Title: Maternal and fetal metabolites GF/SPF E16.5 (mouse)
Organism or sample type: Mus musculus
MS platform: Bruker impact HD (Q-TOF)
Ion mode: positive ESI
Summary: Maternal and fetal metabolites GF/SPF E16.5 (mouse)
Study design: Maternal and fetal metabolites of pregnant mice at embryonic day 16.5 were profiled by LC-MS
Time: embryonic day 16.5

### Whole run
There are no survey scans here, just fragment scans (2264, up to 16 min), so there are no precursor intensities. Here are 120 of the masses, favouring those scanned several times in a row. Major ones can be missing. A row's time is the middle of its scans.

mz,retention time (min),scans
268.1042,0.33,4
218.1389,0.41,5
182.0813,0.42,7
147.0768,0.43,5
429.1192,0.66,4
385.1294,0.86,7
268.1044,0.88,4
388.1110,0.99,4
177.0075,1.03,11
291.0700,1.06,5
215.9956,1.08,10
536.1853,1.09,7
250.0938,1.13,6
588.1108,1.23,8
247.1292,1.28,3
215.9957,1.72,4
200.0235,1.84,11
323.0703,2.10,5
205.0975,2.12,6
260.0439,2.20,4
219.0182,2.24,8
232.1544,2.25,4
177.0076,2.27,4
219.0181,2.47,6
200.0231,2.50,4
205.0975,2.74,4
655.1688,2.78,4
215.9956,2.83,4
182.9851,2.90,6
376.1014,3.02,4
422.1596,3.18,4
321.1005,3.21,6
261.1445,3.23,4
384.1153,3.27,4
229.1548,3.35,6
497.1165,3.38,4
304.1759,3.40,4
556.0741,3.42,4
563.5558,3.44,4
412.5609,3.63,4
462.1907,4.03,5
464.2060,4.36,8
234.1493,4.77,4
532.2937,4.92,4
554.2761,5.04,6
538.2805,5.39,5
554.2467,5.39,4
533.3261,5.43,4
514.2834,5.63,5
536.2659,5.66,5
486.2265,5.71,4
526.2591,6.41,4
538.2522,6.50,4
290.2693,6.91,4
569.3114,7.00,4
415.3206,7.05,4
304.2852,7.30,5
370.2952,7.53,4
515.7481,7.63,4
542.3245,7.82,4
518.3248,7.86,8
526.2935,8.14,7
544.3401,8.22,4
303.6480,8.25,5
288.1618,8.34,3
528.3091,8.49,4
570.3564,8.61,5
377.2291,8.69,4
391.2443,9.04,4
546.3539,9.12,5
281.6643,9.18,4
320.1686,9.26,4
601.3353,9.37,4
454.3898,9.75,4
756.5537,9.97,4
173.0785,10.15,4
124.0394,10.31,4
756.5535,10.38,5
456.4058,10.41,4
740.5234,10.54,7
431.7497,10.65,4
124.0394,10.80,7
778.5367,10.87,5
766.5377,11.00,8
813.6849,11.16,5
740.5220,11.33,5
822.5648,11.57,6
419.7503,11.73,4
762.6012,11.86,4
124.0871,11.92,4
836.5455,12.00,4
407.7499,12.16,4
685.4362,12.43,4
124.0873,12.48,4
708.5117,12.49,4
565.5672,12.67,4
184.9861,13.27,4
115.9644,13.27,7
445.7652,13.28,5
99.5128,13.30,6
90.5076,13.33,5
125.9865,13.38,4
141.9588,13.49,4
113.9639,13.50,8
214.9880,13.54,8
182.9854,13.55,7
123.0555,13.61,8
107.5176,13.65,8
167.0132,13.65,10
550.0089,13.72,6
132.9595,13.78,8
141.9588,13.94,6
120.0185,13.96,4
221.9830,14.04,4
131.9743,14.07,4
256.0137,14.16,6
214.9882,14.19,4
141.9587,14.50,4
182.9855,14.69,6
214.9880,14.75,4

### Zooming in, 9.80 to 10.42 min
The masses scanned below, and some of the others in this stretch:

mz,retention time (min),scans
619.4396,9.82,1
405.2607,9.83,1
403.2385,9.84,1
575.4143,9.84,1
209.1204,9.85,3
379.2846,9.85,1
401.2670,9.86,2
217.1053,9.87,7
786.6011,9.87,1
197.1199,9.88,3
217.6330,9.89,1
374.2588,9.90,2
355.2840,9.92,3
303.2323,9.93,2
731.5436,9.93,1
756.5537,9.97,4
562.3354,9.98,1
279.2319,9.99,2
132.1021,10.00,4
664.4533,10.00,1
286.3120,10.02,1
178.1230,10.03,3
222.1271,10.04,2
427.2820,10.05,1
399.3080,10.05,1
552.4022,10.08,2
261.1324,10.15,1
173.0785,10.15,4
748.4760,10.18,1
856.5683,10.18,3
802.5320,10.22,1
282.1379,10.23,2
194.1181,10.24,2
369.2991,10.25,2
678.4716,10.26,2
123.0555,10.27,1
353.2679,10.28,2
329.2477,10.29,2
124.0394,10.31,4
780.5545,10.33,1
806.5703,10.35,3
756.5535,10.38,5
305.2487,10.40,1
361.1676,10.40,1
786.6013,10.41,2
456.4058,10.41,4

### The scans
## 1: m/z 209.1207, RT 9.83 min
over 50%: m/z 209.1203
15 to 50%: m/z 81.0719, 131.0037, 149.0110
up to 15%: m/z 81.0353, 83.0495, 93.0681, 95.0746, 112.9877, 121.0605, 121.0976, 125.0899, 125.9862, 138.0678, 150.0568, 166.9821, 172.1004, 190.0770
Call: Unassigned.

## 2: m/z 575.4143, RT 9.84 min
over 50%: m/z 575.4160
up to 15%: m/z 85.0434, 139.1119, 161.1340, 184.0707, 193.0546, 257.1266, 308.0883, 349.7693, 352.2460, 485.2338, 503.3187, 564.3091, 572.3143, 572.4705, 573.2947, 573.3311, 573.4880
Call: Small ions: 139.1119 C9H15O+.

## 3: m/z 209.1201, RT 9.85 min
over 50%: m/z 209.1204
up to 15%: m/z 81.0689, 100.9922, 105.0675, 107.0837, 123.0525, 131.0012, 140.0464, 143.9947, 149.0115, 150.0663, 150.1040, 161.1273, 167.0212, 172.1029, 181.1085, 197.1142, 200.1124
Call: Not annotated.

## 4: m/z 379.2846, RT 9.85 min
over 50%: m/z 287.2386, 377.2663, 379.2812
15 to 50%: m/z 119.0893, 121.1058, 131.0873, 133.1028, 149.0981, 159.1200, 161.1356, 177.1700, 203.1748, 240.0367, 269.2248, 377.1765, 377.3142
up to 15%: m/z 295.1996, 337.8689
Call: No annotation.

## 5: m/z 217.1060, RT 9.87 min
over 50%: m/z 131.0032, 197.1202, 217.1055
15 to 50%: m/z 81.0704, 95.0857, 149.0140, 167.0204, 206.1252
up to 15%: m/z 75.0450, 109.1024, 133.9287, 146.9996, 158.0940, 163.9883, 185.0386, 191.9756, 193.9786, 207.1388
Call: Small ions: 95.0857 C7H11+, 81.0704 C6H9+.

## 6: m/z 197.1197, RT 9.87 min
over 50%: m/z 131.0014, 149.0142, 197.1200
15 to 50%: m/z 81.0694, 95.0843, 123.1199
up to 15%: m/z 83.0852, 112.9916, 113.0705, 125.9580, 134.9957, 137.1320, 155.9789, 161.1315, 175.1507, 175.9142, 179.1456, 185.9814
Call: Precursor loses C2H2O3 to 123.1199.

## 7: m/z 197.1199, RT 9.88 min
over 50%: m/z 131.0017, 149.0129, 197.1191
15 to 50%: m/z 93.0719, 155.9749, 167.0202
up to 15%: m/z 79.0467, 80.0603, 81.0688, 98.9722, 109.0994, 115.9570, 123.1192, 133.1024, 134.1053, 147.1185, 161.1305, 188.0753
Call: Unassigned.

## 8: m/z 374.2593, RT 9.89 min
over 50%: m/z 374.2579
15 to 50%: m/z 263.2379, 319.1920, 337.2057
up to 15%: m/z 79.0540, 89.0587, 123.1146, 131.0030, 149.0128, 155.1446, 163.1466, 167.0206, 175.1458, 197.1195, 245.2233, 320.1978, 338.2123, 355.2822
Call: Small ions: 79.0540 C6H7+.

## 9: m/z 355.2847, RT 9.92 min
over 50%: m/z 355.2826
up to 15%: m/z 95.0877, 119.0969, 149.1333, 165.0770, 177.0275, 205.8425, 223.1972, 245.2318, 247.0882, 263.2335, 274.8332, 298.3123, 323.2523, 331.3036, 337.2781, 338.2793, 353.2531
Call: Ion formula probably C21H39O4+.

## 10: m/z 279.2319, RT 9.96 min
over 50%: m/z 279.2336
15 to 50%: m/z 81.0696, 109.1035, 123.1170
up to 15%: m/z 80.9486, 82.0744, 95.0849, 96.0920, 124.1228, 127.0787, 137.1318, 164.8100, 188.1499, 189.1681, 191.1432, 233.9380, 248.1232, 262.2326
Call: Composition C18H31O2+; not identified further.

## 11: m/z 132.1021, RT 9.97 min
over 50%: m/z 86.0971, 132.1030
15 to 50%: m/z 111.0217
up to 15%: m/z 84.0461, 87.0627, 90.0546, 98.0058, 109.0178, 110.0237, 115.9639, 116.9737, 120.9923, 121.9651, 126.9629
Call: Likely formula C6H13NO2 ([M+H]+, ion C6H14NO2+). Likely class: Carboxylic acids and derivatives. This scan alone may not settle the call.
Annotated peaks: m/z 86.0971 C5H12N+ | m/z 90.0546 C3H8NO2+ | m/z 132.1030 C6H14NO2+ (precursor)
Chance of each structure for C6H13NO2 [M+H]+: 0.47 Leucine, CC(C)CC(N)C(=O)O | 0.06 Isoleucine, CCC(C)C(N)C(=O)O | 0.47 other

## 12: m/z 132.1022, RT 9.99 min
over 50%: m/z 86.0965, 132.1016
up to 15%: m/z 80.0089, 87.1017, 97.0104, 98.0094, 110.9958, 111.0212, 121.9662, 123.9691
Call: Likely formula C6H13NO2 ([M+H]+, ion C6H14NO2+). Likely class: Carboxylic acids and derivatives. This scan alone may not settle the call.
Annotated peaks: m/z 86.0965 C5H12N+ | m/z 132.1016 C6H14NO2+ (precursor)
Chance of each structure for C6H13NO2 [M+H]+: 0.47 Leucine, CC(C)CC(N)C(=O)O | 0.06 Isoleucine, CCC(C)C(N)C(=O)O | 0.47 other

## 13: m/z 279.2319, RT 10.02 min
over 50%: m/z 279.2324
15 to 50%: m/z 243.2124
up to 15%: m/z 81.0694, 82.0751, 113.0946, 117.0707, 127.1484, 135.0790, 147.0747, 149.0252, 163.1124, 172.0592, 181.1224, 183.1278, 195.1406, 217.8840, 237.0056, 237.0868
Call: Ion formula probably C18H31O2+.

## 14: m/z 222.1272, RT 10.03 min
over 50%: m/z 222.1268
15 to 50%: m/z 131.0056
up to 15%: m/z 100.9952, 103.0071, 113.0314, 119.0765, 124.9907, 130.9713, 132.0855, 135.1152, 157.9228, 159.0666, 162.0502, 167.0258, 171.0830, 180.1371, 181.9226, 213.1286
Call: Unassigned.

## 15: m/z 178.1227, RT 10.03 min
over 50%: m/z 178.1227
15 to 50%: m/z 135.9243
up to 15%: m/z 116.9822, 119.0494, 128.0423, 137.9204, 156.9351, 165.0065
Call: Ion formula probably C11H16NO+. This scan alone may not settle the call.

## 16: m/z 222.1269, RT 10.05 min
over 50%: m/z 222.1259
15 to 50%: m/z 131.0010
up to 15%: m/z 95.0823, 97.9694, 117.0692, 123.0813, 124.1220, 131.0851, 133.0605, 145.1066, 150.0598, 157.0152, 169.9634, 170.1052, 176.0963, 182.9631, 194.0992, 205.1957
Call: Small ions: 117.0692 C9H9+.

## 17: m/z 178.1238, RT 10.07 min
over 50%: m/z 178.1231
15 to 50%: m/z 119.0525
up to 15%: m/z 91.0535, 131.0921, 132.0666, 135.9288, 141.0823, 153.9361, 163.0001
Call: Composition C11H16NO+; not identified further. This scan alone may not settle the call.

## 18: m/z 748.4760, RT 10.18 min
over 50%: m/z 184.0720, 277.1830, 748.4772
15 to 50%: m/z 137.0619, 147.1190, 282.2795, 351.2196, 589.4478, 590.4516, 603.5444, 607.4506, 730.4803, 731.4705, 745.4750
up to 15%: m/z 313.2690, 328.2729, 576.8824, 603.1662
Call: Ion formula probably C38H71NO11P+.

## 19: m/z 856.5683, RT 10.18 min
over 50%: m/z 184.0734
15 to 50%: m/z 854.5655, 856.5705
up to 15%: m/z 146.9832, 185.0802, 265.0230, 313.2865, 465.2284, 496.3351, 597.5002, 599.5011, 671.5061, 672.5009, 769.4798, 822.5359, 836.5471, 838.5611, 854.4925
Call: Ion formula probably C46H83NO11P+.
Annotated peaks: m/z 184.0734 C5H15NO4P+ | m/z 185.0802 C9H13O4+ | m/z 465.2284 C28H33O6+ | m/z 599.5011 C39H67O4+ | m/z 671.5061 C45H67O4+

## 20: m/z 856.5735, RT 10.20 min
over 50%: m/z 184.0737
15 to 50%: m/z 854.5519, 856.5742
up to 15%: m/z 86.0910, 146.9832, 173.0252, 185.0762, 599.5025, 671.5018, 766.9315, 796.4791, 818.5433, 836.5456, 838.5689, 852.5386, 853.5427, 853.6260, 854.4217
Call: Probably PC 42:10, C50H80NO8P, as [M+H]+. What was isolated is the M+2 isotope of that ion.

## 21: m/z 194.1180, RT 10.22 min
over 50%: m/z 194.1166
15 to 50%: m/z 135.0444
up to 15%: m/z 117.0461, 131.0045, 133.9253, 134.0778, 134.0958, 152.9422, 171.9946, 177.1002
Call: Likely formula C11H15NO2 ([M+H]+, ion C11H16NO2+).

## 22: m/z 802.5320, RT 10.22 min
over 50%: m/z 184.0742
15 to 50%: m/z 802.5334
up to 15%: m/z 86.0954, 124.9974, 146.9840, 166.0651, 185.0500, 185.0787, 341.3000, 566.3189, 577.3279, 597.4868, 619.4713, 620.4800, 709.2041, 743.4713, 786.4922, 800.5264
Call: Ion formula probably C44H78NNaO8P+. Another ion of the same compound would help confirm this.
Annotated peaks: m/z 146.9840 C4H4O4P+ | m/z 166.0651 C12H8N+ | m/z 802.5334 C44H78NNaO8P+ (precursor)

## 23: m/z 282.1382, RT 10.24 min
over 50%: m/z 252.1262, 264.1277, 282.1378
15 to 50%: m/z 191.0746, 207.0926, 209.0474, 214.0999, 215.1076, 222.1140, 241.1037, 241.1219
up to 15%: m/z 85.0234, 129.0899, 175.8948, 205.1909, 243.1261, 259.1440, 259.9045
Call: Precursor loses H2O to 264.1277, C3H9NO2 to 191.0746.

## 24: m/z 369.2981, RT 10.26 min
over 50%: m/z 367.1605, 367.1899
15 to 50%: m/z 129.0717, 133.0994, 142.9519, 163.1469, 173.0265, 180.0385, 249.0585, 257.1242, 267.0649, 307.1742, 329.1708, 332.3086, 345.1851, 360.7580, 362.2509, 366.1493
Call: No annotation.

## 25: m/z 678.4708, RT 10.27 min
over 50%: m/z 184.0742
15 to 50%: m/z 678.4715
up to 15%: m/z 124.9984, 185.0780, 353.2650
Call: Tentatively the lipid PC 27:1;O (C35H68NO9P, [M+H]+). This scan alone may not settle the call.
Annotated peaks: m/z 184.0742 C5H15NO4P+ | m/z 678.4715 C35H69NO9P+ (precursor)

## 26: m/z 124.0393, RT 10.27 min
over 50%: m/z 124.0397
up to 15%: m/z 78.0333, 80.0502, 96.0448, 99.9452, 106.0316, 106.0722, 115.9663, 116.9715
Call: Likely formula C6H5NO2 ([M+H]+, ion C6H6NO2+).

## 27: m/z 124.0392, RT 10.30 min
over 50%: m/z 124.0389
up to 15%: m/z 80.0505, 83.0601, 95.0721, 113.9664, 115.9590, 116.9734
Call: Composition C6H6NO2+; not identified further. This scan alone may not settle the call.

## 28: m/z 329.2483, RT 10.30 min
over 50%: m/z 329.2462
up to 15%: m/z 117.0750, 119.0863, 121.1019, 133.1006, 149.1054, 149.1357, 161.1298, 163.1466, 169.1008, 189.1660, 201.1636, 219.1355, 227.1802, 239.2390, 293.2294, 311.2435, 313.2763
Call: Ion formula probably C22H33O2+.

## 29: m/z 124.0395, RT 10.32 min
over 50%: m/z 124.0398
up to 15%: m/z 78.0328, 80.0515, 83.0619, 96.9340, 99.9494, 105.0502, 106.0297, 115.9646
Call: Composition C6H6NO2+; not identified further.

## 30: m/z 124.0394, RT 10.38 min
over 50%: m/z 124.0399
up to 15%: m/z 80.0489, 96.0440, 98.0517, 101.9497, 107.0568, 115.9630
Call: [M+H]+ of C6H5NO2; best candidate, uncertain: nicotinic acid, O=C(O)c1cccnc1. Likely class: Pyridines and derivatives.
Annotated peaks: m/z 80.0489 C5H6N+ | m/z 96.0440 C5H6NO+ | m/z 124.0399 C6H6NO2+ (precursor)
Chance of each structure for C6H5NO2 [M+H]+: 0.56 nicotinic acid, O=C(O)c1cccnc1 | 0.26 Isonicotinic acid, O=C(O)c1ccncc1 | 0.18 other

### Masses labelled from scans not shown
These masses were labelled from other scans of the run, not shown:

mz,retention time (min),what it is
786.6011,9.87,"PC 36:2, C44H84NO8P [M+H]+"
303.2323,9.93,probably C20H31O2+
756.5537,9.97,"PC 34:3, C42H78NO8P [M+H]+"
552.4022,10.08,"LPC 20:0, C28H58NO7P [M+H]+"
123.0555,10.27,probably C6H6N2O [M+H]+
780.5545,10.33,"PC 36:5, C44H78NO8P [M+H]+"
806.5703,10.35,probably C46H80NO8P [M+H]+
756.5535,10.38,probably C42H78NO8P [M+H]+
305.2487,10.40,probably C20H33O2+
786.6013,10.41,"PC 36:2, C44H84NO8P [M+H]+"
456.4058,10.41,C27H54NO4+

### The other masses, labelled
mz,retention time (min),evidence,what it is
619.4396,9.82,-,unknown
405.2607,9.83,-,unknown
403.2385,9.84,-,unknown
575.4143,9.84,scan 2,unknown
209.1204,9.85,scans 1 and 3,unknown
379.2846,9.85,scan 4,unknown
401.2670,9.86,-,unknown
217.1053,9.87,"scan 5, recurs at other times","unknown (perhaps background, or a peak's tail)"
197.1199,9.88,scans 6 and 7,unknown
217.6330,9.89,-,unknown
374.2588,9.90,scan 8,unknown
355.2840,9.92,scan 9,tentatively C21H39O4+
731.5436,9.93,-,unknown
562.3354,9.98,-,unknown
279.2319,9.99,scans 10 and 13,probably C18H31O2+
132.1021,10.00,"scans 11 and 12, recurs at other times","probably C6H13NO2 [M+H]+ (perhaps background, or a peak's tail)"
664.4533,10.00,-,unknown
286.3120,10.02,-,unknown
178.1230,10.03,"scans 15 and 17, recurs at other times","tentatively C11H16NO+ (perhaps background, or a peak's tail)"
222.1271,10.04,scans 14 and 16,unknown
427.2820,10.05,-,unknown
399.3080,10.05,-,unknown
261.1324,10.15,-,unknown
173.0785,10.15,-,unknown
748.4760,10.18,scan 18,tentatively C38H71NO11P+
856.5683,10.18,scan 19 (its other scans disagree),tentatively C46H83NO11P+
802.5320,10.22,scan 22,tentatively C44H78NNaO8P+
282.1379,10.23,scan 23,unknown
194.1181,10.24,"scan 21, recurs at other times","probably C11H15NO2 [M+H]+ (perhaps background, or a peak's tail)"
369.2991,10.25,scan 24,unknown
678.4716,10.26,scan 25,"tentatively PC 27:1;O, C35H68NO9P [M+H]+"
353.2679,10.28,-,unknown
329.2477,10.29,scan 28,tentatively C22H33O2+
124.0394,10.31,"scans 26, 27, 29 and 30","tentatively nicotinic acid, C6H5NO2 [M+H]+"
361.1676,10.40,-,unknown